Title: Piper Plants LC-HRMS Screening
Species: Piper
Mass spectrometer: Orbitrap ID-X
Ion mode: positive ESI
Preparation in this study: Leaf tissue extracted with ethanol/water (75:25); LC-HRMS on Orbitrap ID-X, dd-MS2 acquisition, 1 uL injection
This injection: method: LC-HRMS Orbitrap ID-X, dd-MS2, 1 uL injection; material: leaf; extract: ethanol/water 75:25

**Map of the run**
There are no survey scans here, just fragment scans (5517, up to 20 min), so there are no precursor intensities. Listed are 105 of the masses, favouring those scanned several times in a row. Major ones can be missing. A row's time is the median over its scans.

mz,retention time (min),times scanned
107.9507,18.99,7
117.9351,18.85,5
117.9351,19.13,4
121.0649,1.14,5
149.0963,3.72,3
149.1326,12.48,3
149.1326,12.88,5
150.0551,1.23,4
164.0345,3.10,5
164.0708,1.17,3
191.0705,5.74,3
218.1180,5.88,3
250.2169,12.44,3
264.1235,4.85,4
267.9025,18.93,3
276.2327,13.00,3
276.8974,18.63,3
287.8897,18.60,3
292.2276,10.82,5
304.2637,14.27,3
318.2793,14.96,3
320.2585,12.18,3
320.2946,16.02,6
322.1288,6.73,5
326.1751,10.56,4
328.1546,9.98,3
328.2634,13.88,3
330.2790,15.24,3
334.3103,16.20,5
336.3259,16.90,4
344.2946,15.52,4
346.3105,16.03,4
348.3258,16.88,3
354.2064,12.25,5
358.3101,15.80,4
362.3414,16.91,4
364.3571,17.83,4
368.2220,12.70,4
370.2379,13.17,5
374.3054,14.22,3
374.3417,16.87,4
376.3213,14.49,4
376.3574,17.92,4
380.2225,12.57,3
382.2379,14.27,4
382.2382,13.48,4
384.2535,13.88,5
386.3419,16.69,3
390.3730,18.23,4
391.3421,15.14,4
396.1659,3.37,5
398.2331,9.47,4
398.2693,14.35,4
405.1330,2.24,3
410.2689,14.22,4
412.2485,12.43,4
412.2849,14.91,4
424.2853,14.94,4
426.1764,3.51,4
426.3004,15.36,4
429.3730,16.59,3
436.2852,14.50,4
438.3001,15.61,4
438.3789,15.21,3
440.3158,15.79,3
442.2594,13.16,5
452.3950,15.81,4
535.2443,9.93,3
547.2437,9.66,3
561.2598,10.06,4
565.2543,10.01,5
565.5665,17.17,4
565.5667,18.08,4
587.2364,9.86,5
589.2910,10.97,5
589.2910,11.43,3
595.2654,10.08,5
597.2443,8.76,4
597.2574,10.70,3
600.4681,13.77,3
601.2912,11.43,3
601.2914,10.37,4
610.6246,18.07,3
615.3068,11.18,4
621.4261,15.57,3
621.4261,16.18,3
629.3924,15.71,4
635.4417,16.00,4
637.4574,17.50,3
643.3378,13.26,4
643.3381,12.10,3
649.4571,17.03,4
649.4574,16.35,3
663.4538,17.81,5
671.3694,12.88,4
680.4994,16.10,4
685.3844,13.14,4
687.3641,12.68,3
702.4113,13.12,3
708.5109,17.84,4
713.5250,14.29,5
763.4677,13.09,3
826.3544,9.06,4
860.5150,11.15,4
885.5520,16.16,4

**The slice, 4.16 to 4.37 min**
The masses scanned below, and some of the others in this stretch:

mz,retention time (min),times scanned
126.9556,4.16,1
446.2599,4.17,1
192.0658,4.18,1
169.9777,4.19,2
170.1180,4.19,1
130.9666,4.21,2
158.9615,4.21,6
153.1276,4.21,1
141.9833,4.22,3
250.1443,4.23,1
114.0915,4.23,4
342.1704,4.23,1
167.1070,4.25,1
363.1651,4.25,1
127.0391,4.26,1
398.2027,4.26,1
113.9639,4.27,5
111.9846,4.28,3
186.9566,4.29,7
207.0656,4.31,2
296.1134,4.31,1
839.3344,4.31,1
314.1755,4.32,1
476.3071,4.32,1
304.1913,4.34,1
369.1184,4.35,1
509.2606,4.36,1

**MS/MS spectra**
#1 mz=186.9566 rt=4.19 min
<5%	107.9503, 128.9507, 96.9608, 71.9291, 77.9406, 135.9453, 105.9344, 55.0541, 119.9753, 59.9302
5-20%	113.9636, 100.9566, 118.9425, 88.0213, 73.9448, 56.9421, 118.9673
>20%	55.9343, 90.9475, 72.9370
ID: Likely inorganic or metal-containing ion.

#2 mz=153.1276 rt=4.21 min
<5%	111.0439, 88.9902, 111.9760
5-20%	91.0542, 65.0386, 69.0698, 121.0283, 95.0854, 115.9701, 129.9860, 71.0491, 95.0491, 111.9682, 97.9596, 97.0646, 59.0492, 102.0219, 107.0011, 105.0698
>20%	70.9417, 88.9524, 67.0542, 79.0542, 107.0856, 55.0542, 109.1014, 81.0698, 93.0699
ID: C10H17O+; most likely C10H16O as [M+H]+. No structure assigned.
Annotated peaks:
- 109.1014 C8H13+ (C2H4O lost)
- 107.0856 C8H11+ (C2H6O lost)
- 105.0698 C8H9+
- 97.0646 C6H9O+ (C4H8 lost)
- 95.0854 C7H11+ (C3H6O lost)
- 95.0491 C6H7O+ (C4H10 lost)
- 93.0699 C7H9+ (C3H8O lost)
- 91.0542 C7H7+
- 81.0698 C6H9+ (C4H8O lost)
- 79.0542 C6H7+ (C4H10O lost)
- 71.0491 C4H7O+ (C6H10 lost)
- 69.0698 C5H9+ (C5H8O lost)
- 67.0542 C5H7+ (C5H10O lost)
- 65.0386 C5H5+ (C5H12O lost)
- 59.0492 C3H7O+ (C7H10 lost)
- 55.0542 C4H7+ (C6H10O lost)
Chance of each structure for C10H16O [M+H]+:
- Perillyl alcohol, C=C(C)C1CC=C(CO)CC1 8%
- Pinocarveol, C=C1C(O)CC2CC1C2(C)C 6%
- other 86%

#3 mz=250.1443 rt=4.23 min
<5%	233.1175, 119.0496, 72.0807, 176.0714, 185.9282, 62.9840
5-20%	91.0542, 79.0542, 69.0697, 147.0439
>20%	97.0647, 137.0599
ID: The ion is C14H20NO3+.
Annotated peaks:
- 233.1175 C14H17O3+ (NH3 lost)
- 147.0439 C9H7O2+
- 137.0599 C8H9O2+
- 119.0496 C8H7O+
- 97.0647 C6H9O+
- 91.0542 C7H7+
- 79.0542 C6H7+
- 72.0807 C4H10N+
- 69.0697 C5H9+

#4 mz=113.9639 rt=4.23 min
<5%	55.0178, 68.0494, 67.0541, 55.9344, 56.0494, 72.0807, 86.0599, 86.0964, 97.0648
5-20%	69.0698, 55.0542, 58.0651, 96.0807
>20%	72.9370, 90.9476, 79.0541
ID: Probably not a sample metabolite as such: iron adduct ion, FeC2H4NO+.

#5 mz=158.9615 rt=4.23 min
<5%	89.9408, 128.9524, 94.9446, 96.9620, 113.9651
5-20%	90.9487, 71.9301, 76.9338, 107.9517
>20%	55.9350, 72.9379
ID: Likely salt cluster ion.

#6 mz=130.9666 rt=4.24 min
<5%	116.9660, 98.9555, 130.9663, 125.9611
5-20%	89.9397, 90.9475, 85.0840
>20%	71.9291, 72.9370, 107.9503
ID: Likely inorganic or metal-containing ion.

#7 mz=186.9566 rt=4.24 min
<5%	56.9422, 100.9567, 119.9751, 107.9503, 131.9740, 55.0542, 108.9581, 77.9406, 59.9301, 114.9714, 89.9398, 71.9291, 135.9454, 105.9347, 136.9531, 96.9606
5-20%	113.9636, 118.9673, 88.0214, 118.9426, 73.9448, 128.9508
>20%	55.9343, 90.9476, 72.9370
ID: Likely inorganic or metal-containing ion.

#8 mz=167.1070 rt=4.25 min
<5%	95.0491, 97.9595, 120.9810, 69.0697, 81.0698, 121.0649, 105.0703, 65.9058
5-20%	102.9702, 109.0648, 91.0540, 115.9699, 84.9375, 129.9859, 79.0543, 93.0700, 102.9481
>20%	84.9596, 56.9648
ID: The ion is C10H15O2+. A better scan would help confirm this. Some main peaks are unassigned, so the spectrum may be mixed.

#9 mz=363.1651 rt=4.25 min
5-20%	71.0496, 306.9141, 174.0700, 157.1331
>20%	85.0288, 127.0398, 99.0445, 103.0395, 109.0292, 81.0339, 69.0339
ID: The ion is C16H27O9+.
Annotated peaks:
- 127.0398 C6H7O3+
- 109.0292 C6H5O2+
- 103.0395 C4H7O3+
- 99.0445 C5H7O2+
- 85.0288 C4H5O2+
- 81.0339 C5H5O+
- 71.0496 C4H7O+
- 69.0339 C4H5O+

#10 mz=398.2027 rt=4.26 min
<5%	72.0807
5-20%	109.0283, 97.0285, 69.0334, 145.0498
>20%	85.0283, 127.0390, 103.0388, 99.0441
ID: C16H32NO10+; most likely C16H28O10 as [M+NH4]+. No structure assigned.
Annotated peaks:
- 145.0498 C6H9O4+
- 127.0390 C6H7O3+
- 109.0283 C6H5O2+
- 103.0388 C4H7O3+
- 99.0441 C5H7O2+
- 97.0285 C5H5O2+
- 85.0283 C4H5O2+
- 69.0334 C4H5O+
Chance of each structure for C16H28O10 [M+NH4]+:
- CCC(C)OC1OC(COC(=O)CC(C)(O)CC(=O)O)C(O)C(O)C1O (in silico) 9%
- CCCCOC1OC(COC(=O)CC(C)(O)CC(=O)O)C(O)C(O)C1O (in silico) 4%
- CC(C)COC1OC(COC(=O)CC(C)(O)CC(=O)O)C(O)C(O)C1O (in silico) 3%
- other 84%

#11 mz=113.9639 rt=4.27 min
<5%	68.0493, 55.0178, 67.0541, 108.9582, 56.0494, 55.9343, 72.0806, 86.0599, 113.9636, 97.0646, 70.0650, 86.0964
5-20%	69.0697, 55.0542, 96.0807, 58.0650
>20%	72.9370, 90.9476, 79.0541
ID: Probably not a sample metabolite as such: iron adduct ion, FeC2H4NO+.

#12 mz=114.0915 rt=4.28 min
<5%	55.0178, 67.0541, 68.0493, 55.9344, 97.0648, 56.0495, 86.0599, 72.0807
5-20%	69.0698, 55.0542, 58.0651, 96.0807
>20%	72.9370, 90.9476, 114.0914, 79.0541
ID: The ion is C6H12NO+. Some main peaks are unassigned, so the spectrum may be mixed.

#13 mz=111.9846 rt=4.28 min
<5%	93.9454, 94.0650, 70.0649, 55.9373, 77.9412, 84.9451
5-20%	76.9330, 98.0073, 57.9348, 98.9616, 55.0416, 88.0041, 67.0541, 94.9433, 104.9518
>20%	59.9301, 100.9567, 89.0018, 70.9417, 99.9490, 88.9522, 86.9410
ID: Likely inorganic or metal-containing ion.

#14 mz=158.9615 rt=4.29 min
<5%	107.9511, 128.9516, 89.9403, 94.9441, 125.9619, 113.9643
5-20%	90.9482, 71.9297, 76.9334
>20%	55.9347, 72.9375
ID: Likely salt cluster ion.

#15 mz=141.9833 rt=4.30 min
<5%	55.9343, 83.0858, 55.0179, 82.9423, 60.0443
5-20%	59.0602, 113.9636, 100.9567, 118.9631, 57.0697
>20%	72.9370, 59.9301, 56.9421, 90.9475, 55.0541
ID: Likely inorganic or metal-containing ion.

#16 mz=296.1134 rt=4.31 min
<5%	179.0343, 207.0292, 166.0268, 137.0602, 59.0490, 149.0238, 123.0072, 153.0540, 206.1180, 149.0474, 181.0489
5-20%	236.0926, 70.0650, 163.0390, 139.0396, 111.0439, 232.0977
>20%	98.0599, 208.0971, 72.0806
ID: C14H18NO6+; most likely C14H17NO6 as [M+H]+. No structure assigned.
Annotated peaks:
- 236.0926 C12H14NO4+ (C2H4O2 lost)
- 208.0971 C11H14NO3+ (C3H4O3 lost)
- 179.0343 C9H7O4+
- 163.0390 C9H7O3+
- 139.0396 C7H7O3+
- 111.0439 C6H7O2+
- 98.0599 C5H8NO+
- 72.0806 C4H10N+
- 70.0650 C4H8N+

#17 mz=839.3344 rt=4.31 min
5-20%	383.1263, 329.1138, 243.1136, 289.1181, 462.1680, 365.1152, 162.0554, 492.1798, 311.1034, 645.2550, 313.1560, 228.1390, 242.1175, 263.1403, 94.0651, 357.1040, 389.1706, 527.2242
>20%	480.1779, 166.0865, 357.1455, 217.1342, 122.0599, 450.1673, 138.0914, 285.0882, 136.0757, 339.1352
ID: C41H51N4O15+; most likely C41H50N4O15 as [M+H]+. No structure assigned. Likely class: Tetrapyrroles and derivatives.
Annotated peaks:
- 527.2242 C24H35N2O11+
- 492.1798 C31H26NO5+
- 389.1706 C20H25N2O6+
- 365.1152 C8H21N4O12+
- 357.1455 C19H21N2O5+
- 357.1040 C13H17N4O8+
- 339.1352 C22H17N3O+•
- 329.1138 C17H17N2O5+
- 313.1560 C21H19N3+•
- 311.1034 C17H15N2O4+
- 289.1181 C15H17N2O4+
- 243.1136 C14H15N2O2+
- 242.1175 C15H16NO2+
- 228.1390 C15H18NO+
- 217.1342 C13H17N2O+
- 166.0865 C9H12NO2+
- 162.0554 C9H8NO2+
- 138.0914 C8H12NO+
- 136.0757 C8H10NO+
- 122.0599 C7H8NO+
- 94.0651 C6H8N+
Chance of each structure for C41H50N4O15 [M+H]+:
- Ep-PxB-2, COC(=O)C1C(=O)c2c([nH]c(Cc3[nH]c(C=O)c(C)c3CCOC3OC(CO)C(O)C(O)C3O)c2C)C1c1[nH]c(C=C2NC(=O)C(C(O)CO)=C2C)c(C)c1CCC(=O)O 11%
- other 89%

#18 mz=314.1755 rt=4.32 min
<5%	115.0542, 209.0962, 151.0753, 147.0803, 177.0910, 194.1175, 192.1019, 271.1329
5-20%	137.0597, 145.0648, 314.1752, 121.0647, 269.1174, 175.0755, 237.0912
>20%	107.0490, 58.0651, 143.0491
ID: [M]+ of C19H24NO3: Lotusine, COc1cc2c(cc1O)CC[N+](C)(C)C2Cc1ccc(O)cc1, or an isomer much like it. Likely class: Isoquinolines and derivatives.
Annotated peaks:
- 314.1752 precursor
- 269.1174 C17H17O3+ (C2H7N lost)
- 237.0912 C16H13O2+
- 209.0962 C15H13O+
- 175.0755 C11H11O2+
- 145.0648 C10H9O+
- 143.0491 C10H7O+
- 137.0597 C8H9O2+
- 121.0647 C8H9O+
- 115.0542 C9H7+
- 107.0490 C7H7O+
- 58.0651 C3H8N+
Chance of each structure:
- Lotusine, COc1cc2c(cc1O)CC[N+](C)(C)C2Cc1ccc(O)cc1 as [M]+ 27%
- Magnocurarine, COc1cc2c(cc1O)C(Cc1ccc([O-])cc1)[N+](C)(C)CC2 as [M]+ 12%
- Oblongine, COc1ccc2c(c1O)C(Cc1ccc(O)cc1)[N+](C)(C)CC2 as [M]+ 8%
- other 53%

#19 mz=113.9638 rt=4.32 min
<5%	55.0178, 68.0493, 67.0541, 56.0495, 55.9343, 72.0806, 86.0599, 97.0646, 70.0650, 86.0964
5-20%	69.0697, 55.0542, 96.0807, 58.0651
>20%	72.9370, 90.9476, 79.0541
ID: Probably not a sample metabolite as such: iron adduct ion, FeC2H4NO+.

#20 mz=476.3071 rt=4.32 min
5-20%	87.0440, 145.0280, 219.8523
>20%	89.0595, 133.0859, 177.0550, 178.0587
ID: [M+NH4]+ of C20H42O11; best candidate, uncertain: decaethylene glycol, OCCOCCOCCOCCOCCOCCOCCOCCOCCOCCO. Likely class: Organooxygen compounds.
Annotated peaks:
- 177.0550 C10H9O3+
- 145.0280 C9H5O2+
- 133.0859 C6H13O3+
- 89.0595 C4H9O2+
- 87.0440 C4H7O2+
Chance of each structure for C20H42O11 [M+NH4]+:
- decaethylene glycol, OCCOCCOCCOCCOCCOCCOCCOCCOCCOCCO 68%
- other 32%

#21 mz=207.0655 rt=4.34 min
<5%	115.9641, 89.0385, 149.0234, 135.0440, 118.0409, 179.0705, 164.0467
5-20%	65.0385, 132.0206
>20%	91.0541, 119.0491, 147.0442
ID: The ion is C11H11O4+. Likely class: Cinnamic acids and derivatives.
Annotated peaks:
- 147.0442 C9H7O2+ (C2H4O2 lost)
- 119.0491 C8H7O+ (C3H4O3 lost)
- 91.0541 C7H7+
- 89.0385 C7H5+
- 65.0385 C5H5+

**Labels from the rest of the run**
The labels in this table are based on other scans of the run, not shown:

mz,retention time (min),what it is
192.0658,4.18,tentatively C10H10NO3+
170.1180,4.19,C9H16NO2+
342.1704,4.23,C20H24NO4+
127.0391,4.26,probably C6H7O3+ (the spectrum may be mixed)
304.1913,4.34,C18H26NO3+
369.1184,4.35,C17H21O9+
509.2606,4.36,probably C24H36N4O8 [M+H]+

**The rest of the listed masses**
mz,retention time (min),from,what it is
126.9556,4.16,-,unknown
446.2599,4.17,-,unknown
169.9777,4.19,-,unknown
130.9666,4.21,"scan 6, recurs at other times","probably an inorganic or metal-containing ion (perhaps background, or a peak's tail)"
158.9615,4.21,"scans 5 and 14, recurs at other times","probably a salt cluster ion (perhaps background, or a peak's tail)"
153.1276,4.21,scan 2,probably C10H16O [M+H]+
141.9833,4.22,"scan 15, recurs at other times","probably an inorganic or metal-containing ion (perhaps background, or a peak's tail)"
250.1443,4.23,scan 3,C14H20NO3+
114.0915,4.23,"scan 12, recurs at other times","probably C6H12NO+ (the spectrum may be mixed) (perhaps background, or a peak's tail)"
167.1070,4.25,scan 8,probably C10H15O2+ (the spectrum may be mixed)
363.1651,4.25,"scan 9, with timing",probably [M+H-H2O]+ of the molecule that gives 398.2027 (C16H28O10)
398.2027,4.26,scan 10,probably C16H28O10 [M+NH4]+
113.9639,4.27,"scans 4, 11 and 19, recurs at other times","probably an iron adduct ion (perhaps background, or a peak's tail)"
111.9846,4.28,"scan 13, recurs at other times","probably an inorganic or metal-containing ion (perhaps background, or a peak's tail)"
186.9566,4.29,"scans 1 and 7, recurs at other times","probably an inorganic or metal-containing ion (perhaps background, or a peak's tail)"
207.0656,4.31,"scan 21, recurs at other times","C11H11O4+ (perhaps background, or a peak's tail)"
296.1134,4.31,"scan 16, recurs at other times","probably C14H17NO6 [M+H]+ (perhaps background, or a peak's tail)"
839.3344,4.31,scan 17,probably C41H50N4O15 [M+H]+
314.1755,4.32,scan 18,"Lotusine or an isomer, C19H24NO3 [M]+"
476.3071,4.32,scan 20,"tentatively decaethylene glycol, C20H42O11 [M+NH4]+, usually a lab contaminant"

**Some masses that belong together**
- At 4.26 min, 2 masses probably come from one molecule, C16H28O10: 398.2027 [M+NH4]+ and 363.1651 [M+H-H2O]+.